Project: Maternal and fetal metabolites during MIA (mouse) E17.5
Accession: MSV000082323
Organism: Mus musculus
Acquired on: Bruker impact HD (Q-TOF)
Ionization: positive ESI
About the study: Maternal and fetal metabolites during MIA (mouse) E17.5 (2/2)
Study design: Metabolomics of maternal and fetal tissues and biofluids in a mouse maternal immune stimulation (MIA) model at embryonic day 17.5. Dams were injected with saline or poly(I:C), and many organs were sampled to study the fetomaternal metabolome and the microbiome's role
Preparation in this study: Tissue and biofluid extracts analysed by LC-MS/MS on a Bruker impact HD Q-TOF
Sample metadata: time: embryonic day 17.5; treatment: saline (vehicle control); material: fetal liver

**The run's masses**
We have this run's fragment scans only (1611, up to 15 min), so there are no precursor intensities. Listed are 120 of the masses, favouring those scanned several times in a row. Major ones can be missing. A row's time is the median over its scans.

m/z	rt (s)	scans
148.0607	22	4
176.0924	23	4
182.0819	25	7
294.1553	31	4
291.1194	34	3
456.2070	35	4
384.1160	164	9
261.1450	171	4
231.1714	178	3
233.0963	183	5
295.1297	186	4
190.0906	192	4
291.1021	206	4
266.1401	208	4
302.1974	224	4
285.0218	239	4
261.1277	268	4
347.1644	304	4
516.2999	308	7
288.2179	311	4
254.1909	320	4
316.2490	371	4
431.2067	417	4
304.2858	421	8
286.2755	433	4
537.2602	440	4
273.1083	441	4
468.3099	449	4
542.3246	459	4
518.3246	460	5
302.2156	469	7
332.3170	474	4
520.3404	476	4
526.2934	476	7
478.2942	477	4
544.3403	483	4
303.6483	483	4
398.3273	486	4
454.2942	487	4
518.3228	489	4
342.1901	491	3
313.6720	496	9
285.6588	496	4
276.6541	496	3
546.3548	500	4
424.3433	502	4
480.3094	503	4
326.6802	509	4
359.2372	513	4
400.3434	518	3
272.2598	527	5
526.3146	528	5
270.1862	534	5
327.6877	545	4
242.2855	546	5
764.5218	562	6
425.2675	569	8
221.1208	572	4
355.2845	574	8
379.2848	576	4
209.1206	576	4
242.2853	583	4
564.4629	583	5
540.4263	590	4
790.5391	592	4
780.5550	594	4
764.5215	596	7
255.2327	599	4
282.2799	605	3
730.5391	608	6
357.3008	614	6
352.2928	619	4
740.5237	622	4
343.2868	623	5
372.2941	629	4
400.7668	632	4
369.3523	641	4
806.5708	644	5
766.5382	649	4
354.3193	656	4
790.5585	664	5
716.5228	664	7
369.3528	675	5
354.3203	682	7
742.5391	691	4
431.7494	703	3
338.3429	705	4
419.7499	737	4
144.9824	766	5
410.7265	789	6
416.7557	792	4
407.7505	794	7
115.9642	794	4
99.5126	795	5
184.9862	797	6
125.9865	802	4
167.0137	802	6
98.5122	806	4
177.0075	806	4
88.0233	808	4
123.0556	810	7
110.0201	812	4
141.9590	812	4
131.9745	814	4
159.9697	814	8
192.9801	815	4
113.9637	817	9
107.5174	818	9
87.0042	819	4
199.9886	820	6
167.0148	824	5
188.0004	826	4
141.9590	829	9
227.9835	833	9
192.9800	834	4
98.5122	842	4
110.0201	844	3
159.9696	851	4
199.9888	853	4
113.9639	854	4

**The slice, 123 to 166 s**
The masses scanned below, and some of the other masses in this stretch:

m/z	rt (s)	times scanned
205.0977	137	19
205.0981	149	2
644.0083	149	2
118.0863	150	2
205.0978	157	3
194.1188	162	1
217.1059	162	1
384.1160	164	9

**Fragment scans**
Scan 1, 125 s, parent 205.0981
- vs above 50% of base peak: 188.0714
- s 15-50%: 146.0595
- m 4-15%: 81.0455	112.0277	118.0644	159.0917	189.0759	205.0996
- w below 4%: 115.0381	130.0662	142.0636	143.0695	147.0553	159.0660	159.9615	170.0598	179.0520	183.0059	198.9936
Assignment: Tentative: Tryptophan (C11H12N2O2, [M+H]+), NC(Cc1c[nH]c2ccccc12)C(=O)O, or a close isomer. The spectrum does not separate it from O=C(O)CNCc1c[nH]c2ccccc12.
Peak formulas, by exact mass: 205.0996 C11H13N2O2+ (precursor) | 188.0714 C11H10NO2+ | 170.0598 C11H8NO+ | 159.0917 C10H11N2+ | 146.0595 C9H8NO+ | 118.0644 C8H8N+

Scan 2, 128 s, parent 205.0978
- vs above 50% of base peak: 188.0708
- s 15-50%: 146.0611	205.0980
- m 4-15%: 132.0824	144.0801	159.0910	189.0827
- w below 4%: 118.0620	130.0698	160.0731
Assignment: Putatively Tryptophan (C11H12N2O2, [M+H]+): NC(Cc1c[nH]c2ccccc12)C(=O)O The spectrum does not separate it from O=C(O)CNCc1c[nH]c2ccccc12.
Peak formulas, by exact mass: 205.0980 C11H13N2O2+ (precursor) | 188.0708 C11H10NO2+ | 159.0910 C10H11N2+ | 146.0611 C9H8NO+ | 144.0801 C10H10N+

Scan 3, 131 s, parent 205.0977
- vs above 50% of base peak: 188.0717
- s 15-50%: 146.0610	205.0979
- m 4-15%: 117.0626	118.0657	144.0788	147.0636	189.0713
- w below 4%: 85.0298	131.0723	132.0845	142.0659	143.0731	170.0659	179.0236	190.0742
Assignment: Tryptophan, C11H12N2O2, [M+H]+, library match (level 2). SMILES NC(Cc1c[nH]c2ccccc12)C(=O)O The isomer O=C(O)CNCc1c[nH]c2ccccc12 fits about as well.
Peak formulas, by exact mass: 205.0979 C11H13N2O2+ (precursor) | 188.0717 C11H10NO2+ | 146.0610 C9H8NO+ | 142.0659 C10H8N+ | 118.0657 C8H8N+

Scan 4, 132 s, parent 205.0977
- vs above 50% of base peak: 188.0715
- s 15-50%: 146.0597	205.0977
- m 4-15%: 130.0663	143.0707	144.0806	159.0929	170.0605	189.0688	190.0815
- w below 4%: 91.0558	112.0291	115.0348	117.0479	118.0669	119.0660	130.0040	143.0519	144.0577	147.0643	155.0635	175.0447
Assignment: Formula C11H12N2O2, ion [M+H]+. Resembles Tryptophan (c12ccccc1[nH]cc2CC(N)C(=O)O) but not peak for peak; possibly an isomer. Ambiguous: O=C(O)CNCc1c[nH]c2ccccc12 fits too.
Peak formulas, by exact mass: 205.0977 C11H13N2O2+ (precursor) | 188.0715 C11H10NO2+ | 170.0605 C11H8NO+ | 159.0929 C10H11N2+ | 146.0597 C9H8NO+ | 144.0806 C10H10N+ | 130.0663 C9H8N+

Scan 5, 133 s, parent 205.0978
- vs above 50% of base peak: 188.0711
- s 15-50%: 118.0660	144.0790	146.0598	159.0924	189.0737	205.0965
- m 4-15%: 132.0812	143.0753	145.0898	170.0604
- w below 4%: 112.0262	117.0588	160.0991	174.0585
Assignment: Tryptophan, C11H12N2O2, [M+H]+, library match (level 2). SMILES NC(Cc1c[nH]c2ccccc12)C(=O)O The isomer O=C(O)CNCc1c[nH]c2ccccc12 fits about as well.
Peak formulas, by exact mass: 205.0965 C11H13N2O2+ (precursor) | 188.0711 C11H10NO2+ | 170.0604 C11H8NO+ | 159.0924 C10H11N2+ | 146.0598 C9H8NO+ | 132.0812 C9H10N+ | 118.0660 C8H8N+

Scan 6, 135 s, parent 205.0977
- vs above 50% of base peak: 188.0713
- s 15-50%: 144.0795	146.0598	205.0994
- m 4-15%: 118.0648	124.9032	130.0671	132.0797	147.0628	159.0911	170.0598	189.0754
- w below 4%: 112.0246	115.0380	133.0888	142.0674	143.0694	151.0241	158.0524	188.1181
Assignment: Tryptophan, C11H12N2O2, [M+H]+, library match (level 2). SMILES NC(Cc1c[nH]c2ccccc12)C(=O)O Alternative with the same formula: O=C(O)CNCc1c[nH]c2ccccc12.
Peak formulas, by exact mass: 205.0994 C11H13N2O2+ (precursor) | 188.0713 C11H10NO2+ | 170.0598 C11H8NO+ | 159.0911 C10H11N2+ | 146.0598 C9H8NO+ | 144.0795 C10H10N+ | 132.0797 C9H10N+ | 118.0648 C8H8N+

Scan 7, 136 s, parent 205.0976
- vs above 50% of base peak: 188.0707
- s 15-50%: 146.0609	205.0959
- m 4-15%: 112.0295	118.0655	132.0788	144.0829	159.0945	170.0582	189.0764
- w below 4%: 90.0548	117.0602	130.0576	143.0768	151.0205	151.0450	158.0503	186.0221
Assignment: [M+H]+ of Tryptophan (C11H12N2O2); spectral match. C(=O)(O)C(N)Cc1c[nH]c2ccccc12 Could also be O=C(O)CNCc1c[nH]c2ccccc12.
Peak formulas, by exact mass: 205.0959 C11H13N2O2+ (precursor) | 188.0707 C11H10NO2+ | 146.0609 C9H8NO+ | 118.0655 C8H8N+

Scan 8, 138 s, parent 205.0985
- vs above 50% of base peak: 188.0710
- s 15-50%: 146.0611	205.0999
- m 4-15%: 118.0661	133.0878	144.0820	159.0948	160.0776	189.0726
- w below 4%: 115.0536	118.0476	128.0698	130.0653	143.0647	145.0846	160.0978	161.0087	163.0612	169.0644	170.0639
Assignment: Neutral formula C11H12N2O2 ([M+H]+); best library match Tryptophan, SMILES NC(Cc1c[nH]c2ccccc12)C(=O)O. The isomer O=C(O)CNCc1c[nH]c2ccccc12 fits about as well.
Peak formulas, by exact mass: 188.0710 C11H10NO2+ | 146.0611 C9H8NO+ | 144.0820 C10H10N+ | 130.0653 C9H8N+ | 118.0661 C8H8N+

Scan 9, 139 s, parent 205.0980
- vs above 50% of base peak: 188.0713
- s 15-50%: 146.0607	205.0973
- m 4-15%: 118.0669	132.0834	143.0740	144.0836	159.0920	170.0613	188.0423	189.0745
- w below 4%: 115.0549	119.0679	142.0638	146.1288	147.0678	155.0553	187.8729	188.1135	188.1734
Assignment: Level 2: Tryptophan | C11H12N2O2 | [M+H]+ | NC(Cc1c[nH]c2ccccc12)C(=O)O Could also be O=C(O)CNCc1c[nH]c2ccccc12.
Peak formulas, by exact mass: 205.0973 C11H13N2O2+ (precursor) | 188.0713 C11H10NO2+ | 170.0613 C11H8NO+ | 159.0920 C10H11N2+ | 146.0607 C9H8NO+ | 142.0638 C10H8N+ | 115.0549 C9H7+

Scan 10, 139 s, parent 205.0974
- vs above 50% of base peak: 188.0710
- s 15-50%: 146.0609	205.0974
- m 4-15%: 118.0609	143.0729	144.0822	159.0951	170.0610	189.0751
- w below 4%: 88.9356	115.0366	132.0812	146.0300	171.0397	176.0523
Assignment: Neutral formula C11H12N2O2 ([M+H]+); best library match Tryptophan, SMILES NC(Cc1c[nH]c2ccccc12)C(=O)O. The isomer O=C(O)CNCc1c[nH]c2ccccc12 fits about as well.
Peak formulas, by exact mass: 205.0974 C11H13N2O2+ (precursor) | 188.0710 C11H10NO2+ | 170.0610 C11H8NO+ | 146.0609 C9H8NO+ | 132.0812 C9H10N+

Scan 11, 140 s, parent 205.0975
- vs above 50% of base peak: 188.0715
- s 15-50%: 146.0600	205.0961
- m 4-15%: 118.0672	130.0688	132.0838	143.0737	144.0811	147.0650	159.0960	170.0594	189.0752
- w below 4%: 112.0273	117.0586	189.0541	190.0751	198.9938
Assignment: C11H12N2O2, seen as [M+H]+. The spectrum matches Tryptophan, NC(Cc1c[nH]c2ccccc12)C(=O)O (MSI level 2). Could also be O=C(O)CNCc1c[nH]c2ccccc12.
Peak formulas, by exact mass: 205.0961 C11H13N2O2+ (precursor) | 188.0715 C11H10NO2+ | 170.0594 C11H8NO+ | 146.0600 C9H8NO+ | 144.0811 C10H10N+

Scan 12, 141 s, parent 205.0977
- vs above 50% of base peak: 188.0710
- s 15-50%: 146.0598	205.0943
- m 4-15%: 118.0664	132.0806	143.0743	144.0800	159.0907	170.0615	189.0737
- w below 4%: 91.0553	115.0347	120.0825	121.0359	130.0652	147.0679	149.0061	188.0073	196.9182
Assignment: [M+H]+, C11H12N2O2, NC(Cc1c[nH]c2ccccc12)C(=O)O, Tryptophan [level 2] The spectrum does not separate it from O=C(O)CNCc1c[nH]c2ccccc12.
Peak formulas, by exact mass: 188.0710 C11H10NO2+ | 170.0615 C11H8NO+ | 159.0907 C10H11N2+ | 146.0598 C9H8NO+ | 144.0800 C10H10N+ | 132.0806 C9H10N+ | 130.0652 C9H8N+ | 118.0664 C8H8N+ | 91.0553 C7H7+

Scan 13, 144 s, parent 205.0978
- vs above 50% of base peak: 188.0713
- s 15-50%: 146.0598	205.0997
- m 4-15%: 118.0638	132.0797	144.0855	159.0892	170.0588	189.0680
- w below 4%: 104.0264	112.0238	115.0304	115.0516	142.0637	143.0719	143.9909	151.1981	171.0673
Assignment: Putatively Tryptophan (C11H12N2O2, [M+H]+): NC(Cc1c[nH]c2ccccc12)C(=O)O The isomer O=C(O)CNCc1c[nH]c2ccccc12 fits about as well.
Peak formulas, by exact mass: 188.0713 C11H10NO2+ | 170.0588 C11H8NO+ | 146.0598 C9H8NO+ | 132.0797 C9H10N+ | 118.0638 C8H8N+

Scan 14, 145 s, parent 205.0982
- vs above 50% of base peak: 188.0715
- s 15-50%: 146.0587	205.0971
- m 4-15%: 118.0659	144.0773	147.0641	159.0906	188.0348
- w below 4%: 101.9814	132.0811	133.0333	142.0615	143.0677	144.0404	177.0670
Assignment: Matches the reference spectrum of Tryptophan. Formula C11H12N2O2, ion [M+H]+, structure NC(Cc1c[nH]c2ccccc12)C(=O)O. Alternative with the same formula: O=C(O)CNCc1c[nH]c2ccccc12.
Peak formulas, by exact mass: 205.0971 C11H13N2O2+ (precursor) | 188.0715 C11H10NO2+ | 159.0906 C10H11N2+ | 146.0587 C9H8NO+ | 132.0811 C9H10N+ | 118.0659 C8H8N+

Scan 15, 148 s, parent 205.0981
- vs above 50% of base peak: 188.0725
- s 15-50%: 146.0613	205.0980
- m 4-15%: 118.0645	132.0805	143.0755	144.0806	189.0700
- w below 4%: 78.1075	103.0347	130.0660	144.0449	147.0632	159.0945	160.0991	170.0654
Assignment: [M+H]+, C11H12N2O2, c1cccc2[nH]cc(CC(N)C(=O)O)c12, Tryptophan [level 2] Ambiguous: O=C(O)CNCc1c[nH]c2ccccc12 fits too.
Peak formulas, by exact mass: 205.0980 C11H13N2O2+ (precursor) | 146.0613 C9H8NO+ | 144.0806 C10H10N+ | 132.0805 C9H10N+ | 118.0645 C8H8N+

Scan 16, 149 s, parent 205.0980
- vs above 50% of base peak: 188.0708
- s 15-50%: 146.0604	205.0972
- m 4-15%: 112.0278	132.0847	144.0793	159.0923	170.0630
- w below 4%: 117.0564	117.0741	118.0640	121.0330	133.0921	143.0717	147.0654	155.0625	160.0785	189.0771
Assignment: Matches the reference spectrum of Tryptophan. Formula C11H12N2O2, ion [M+H]+, structure NC(Cc1c[nH]c2ccccc12)C(=O)O. The spectrum does not separate it from O=C(O)CNCc1c[nH]c2ccccc12.
Peak formulas, by exact mass: 205.0972 C11H13N2O2+ (precursor) | 188.0708 C11H10NO2+ | 159.0923 C10H11N2+ | 146.0604 C9H8NO+ | 118.0640 C8H8N+

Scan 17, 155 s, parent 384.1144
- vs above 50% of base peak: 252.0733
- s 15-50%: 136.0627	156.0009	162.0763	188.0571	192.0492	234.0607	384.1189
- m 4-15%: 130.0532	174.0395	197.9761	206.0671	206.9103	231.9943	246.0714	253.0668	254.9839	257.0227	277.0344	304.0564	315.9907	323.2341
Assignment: [M+H]+ of C14H17N5O8: S-N6-succinyladenosine, O=C(O)CC(Nc1ncnc2c1ncn2C1OC(CO)C(O)C1O)C(=O)O. (p = 0.93).
Peak formulas, by exact mass: 384.1189 C14H18N5O8+ (precursor) | 304.0564 C13H10N3O6+ | 253.0668 C7H13N2O8+ | 252.0733 C9H10N5O4+ (piece *n1cnc2c(NC(CC(=O)O)C(=O)O)ncnc21) | 246.0714 C8H12N3O6+ | 192.0492 C6H10NO6+ | 188.0571 C8H6N5O+ | 174.0395 C6H8NO5+ | 136.0627 C5H6N5+ protonated adenine
Chance of each structure for C14H17N5O8 [M+H]+: S-N6-succinyladenosine, O=C(O)CC(Nc1ncnc2c1ncn2C1OC(CO)C(O)C1O)C(=O)O (0.93) | something else (0.07)

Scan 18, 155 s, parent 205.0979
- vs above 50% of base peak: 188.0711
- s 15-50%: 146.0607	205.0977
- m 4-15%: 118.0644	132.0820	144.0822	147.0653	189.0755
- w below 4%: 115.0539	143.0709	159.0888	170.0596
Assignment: [M+H]+ of Tryptophan (C11H12N2O2); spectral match. NC(Cc1c[nH]c2ccccc12)C(=O)O Ambiguous: O=C(O)CNCc1c[nH]c2ccccc12 fits too.
Peak formulas, by exact mass: 205.0977 C11H13N2O2+ (precursor) | 188.0711 C11H10NO2+ | 170.0596 C11H8NO+ | 146.0607 C9H8NO+ | 132.0820 C9H10N+ | 118.0644 C8H8N+

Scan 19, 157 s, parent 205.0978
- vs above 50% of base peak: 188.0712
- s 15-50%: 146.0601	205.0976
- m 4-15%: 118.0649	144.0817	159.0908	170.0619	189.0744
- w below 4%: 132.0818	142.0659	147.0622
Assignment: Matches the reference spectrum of Tryptophan. Formula C11H12N2O2, ion [M+H]+, structure NC(Cc1c[nH]c2ccccc12)C(=O)O. Ambiguous: O=C(O)CNCc1c[nH]c2ccccc12 fits too.
Peak formulas, by exact mass: 205.0976 C11H13N2O2+ (precursor) | 188.0712 C11H10NO2+ | 159.0908 C10H11N2+ | 146.0601 C9H8NO+ | 144.0817 C10H10N+ | 132.0818 C9H10N+ | 118.0649 C8H8N+

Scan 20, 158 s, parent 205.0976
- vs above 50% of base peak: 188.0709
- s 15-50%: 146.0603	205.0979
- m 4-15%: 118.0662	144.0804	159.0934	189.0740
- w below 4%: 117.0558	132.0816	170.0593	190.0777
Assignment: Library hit: Tryptophan; C11H12N2O2; [M+H]+; NC(Cc1c[nH]c2ccccc12)C(=O)O. Alternative with the same formula: O=C(O)CNCc1c[nH]c2ccccc12.
Peak formulas, by exact mass: 205.0979 C11H13N2O2+ (precursor) | 188.0709 C11H10NO2+ | 170.0593 C11H8NO+ | 146.0603 C9H8NO+ | 144.0804 C10H10N+ | 132.0816 C9H10N+ | 118.0662 C8H8N+

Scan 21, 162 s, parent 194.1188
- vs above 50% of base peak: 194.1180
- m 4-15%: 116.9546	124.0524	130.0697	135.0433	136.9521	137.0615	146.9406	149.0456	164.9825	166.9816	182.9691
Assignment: Best ion formula, uncertain: C11H16NO2+. This scan alone may not settle the call.

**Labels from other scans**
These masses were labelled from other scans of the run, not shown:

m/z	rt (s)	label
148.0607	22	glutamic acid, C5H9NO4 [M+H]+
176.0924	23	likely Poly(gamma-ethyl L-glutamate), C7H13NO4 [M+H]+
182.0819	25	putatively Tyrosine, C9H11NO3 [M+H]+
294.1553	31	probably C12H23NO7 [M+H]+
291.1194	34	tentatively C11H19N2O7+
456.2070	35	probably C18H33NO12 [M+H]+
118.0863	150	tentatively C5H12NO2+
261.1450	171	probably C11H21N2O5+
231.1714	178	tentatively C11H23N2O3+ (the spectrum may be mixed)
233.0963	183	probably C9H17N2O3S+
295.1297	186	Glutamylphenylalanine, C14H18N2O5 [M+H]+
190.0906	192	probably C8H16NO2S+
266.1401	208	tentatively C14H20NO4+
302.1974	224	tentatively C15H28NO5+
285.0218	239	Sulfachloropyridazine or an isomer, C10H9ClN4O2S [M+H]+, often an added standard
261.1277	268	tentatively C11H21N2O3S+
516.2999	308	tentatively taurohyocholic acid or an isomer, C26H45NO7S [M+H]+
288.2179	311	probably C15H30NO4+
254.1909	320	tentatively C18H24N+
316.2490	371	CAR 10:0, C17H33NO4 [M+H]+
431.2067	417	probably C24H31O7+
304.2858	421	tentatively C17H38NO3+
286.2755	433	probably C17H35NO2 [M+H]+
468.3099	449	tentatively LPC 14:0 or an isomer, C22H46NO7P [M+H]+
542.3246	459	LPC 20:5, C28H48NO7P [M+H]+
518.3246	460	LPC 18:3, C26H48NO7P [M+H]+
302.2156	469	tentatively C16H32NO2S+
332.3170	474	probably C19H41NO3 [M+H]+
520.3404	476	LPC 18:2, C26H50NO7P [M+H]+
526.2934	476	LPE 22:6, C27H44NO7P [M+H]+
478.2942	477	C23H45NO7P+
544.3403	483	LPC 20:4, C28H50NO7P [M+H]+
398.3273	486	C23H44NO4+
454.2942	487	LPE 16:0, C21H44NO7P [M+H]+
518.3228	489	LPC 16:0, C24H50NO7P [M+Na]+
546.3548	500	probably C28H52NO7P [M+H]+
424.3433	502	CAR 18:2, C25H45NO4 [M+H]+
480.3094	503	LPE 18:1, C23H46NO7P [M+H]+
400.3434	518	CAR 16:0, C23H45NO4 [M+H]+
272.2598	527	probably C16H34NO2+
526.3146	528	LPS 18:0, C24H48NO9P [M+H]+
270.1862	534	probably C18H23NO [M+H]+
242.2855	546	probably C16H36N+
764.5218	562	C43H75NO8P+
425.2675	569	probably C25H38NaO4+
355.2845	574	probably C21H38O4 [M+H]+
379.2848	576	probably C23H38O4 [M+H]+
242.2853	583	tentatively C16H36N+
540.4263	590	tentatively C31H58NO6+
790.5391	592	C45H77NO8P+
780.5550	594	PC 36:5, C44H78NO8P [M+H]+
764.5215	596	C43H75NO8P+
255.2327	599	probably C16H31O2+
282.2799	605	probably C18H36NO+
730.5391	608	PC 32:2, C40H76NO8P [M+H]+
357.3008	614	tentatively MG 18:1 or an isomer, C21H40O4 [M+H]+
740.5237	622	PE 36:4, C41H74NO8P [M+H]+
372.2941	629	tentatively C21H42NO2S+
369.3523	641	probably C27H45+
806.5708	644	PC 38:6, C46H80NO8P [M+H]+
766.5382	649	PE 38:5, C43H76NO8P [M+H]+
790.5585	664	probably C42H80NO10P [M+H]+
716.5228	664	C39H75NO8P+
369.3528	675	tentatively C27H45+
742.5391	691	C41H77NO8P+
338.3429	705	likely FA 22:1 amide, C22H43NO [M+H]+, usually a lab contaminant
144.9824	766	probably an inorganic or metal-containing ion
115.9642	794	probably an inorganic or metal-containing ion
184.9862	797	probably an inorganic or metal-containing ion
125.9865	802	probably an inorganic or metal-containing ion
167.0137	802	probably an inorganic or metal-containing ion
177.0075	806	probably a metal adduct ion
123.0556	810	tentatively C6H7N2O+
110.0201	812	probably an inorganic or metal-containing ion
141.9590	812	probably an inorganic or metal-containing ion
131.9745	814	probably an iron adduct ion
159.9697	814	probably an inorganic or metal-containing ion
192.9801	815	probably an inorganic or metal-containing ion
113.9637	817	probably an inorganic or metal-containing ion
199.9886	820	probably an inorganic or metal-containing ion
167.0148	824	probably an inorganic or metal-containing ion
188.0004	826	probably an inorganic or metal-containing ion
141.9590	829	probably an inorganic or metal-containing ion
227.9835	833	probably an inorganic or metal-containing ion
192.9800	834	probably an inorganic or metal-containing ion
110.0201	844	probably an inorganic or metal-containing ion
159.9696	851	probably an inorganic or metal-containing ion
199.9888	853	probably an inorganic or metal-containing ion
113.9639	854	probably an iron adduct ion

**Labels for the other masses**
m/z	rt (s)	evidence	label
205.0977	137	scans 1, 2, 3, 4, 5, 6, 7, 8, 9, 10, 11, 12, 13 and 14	putatively Tryptophan or an isomer, C11H12N2O2 [M+H]+
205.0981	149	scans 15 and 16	putatively Tryptophan or an isomer, C11H12N2O2 [M+H]+
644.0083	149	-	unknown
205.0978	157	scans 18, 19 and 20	putatively Tryptophan or an isomer, C11H12N2O2 [M+H]+
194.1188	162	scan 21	tentatively C11H16NO2+
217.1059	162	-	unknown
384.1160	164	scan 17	S-N6-succinyladenosine, C14H17N5O8 [M+H]+
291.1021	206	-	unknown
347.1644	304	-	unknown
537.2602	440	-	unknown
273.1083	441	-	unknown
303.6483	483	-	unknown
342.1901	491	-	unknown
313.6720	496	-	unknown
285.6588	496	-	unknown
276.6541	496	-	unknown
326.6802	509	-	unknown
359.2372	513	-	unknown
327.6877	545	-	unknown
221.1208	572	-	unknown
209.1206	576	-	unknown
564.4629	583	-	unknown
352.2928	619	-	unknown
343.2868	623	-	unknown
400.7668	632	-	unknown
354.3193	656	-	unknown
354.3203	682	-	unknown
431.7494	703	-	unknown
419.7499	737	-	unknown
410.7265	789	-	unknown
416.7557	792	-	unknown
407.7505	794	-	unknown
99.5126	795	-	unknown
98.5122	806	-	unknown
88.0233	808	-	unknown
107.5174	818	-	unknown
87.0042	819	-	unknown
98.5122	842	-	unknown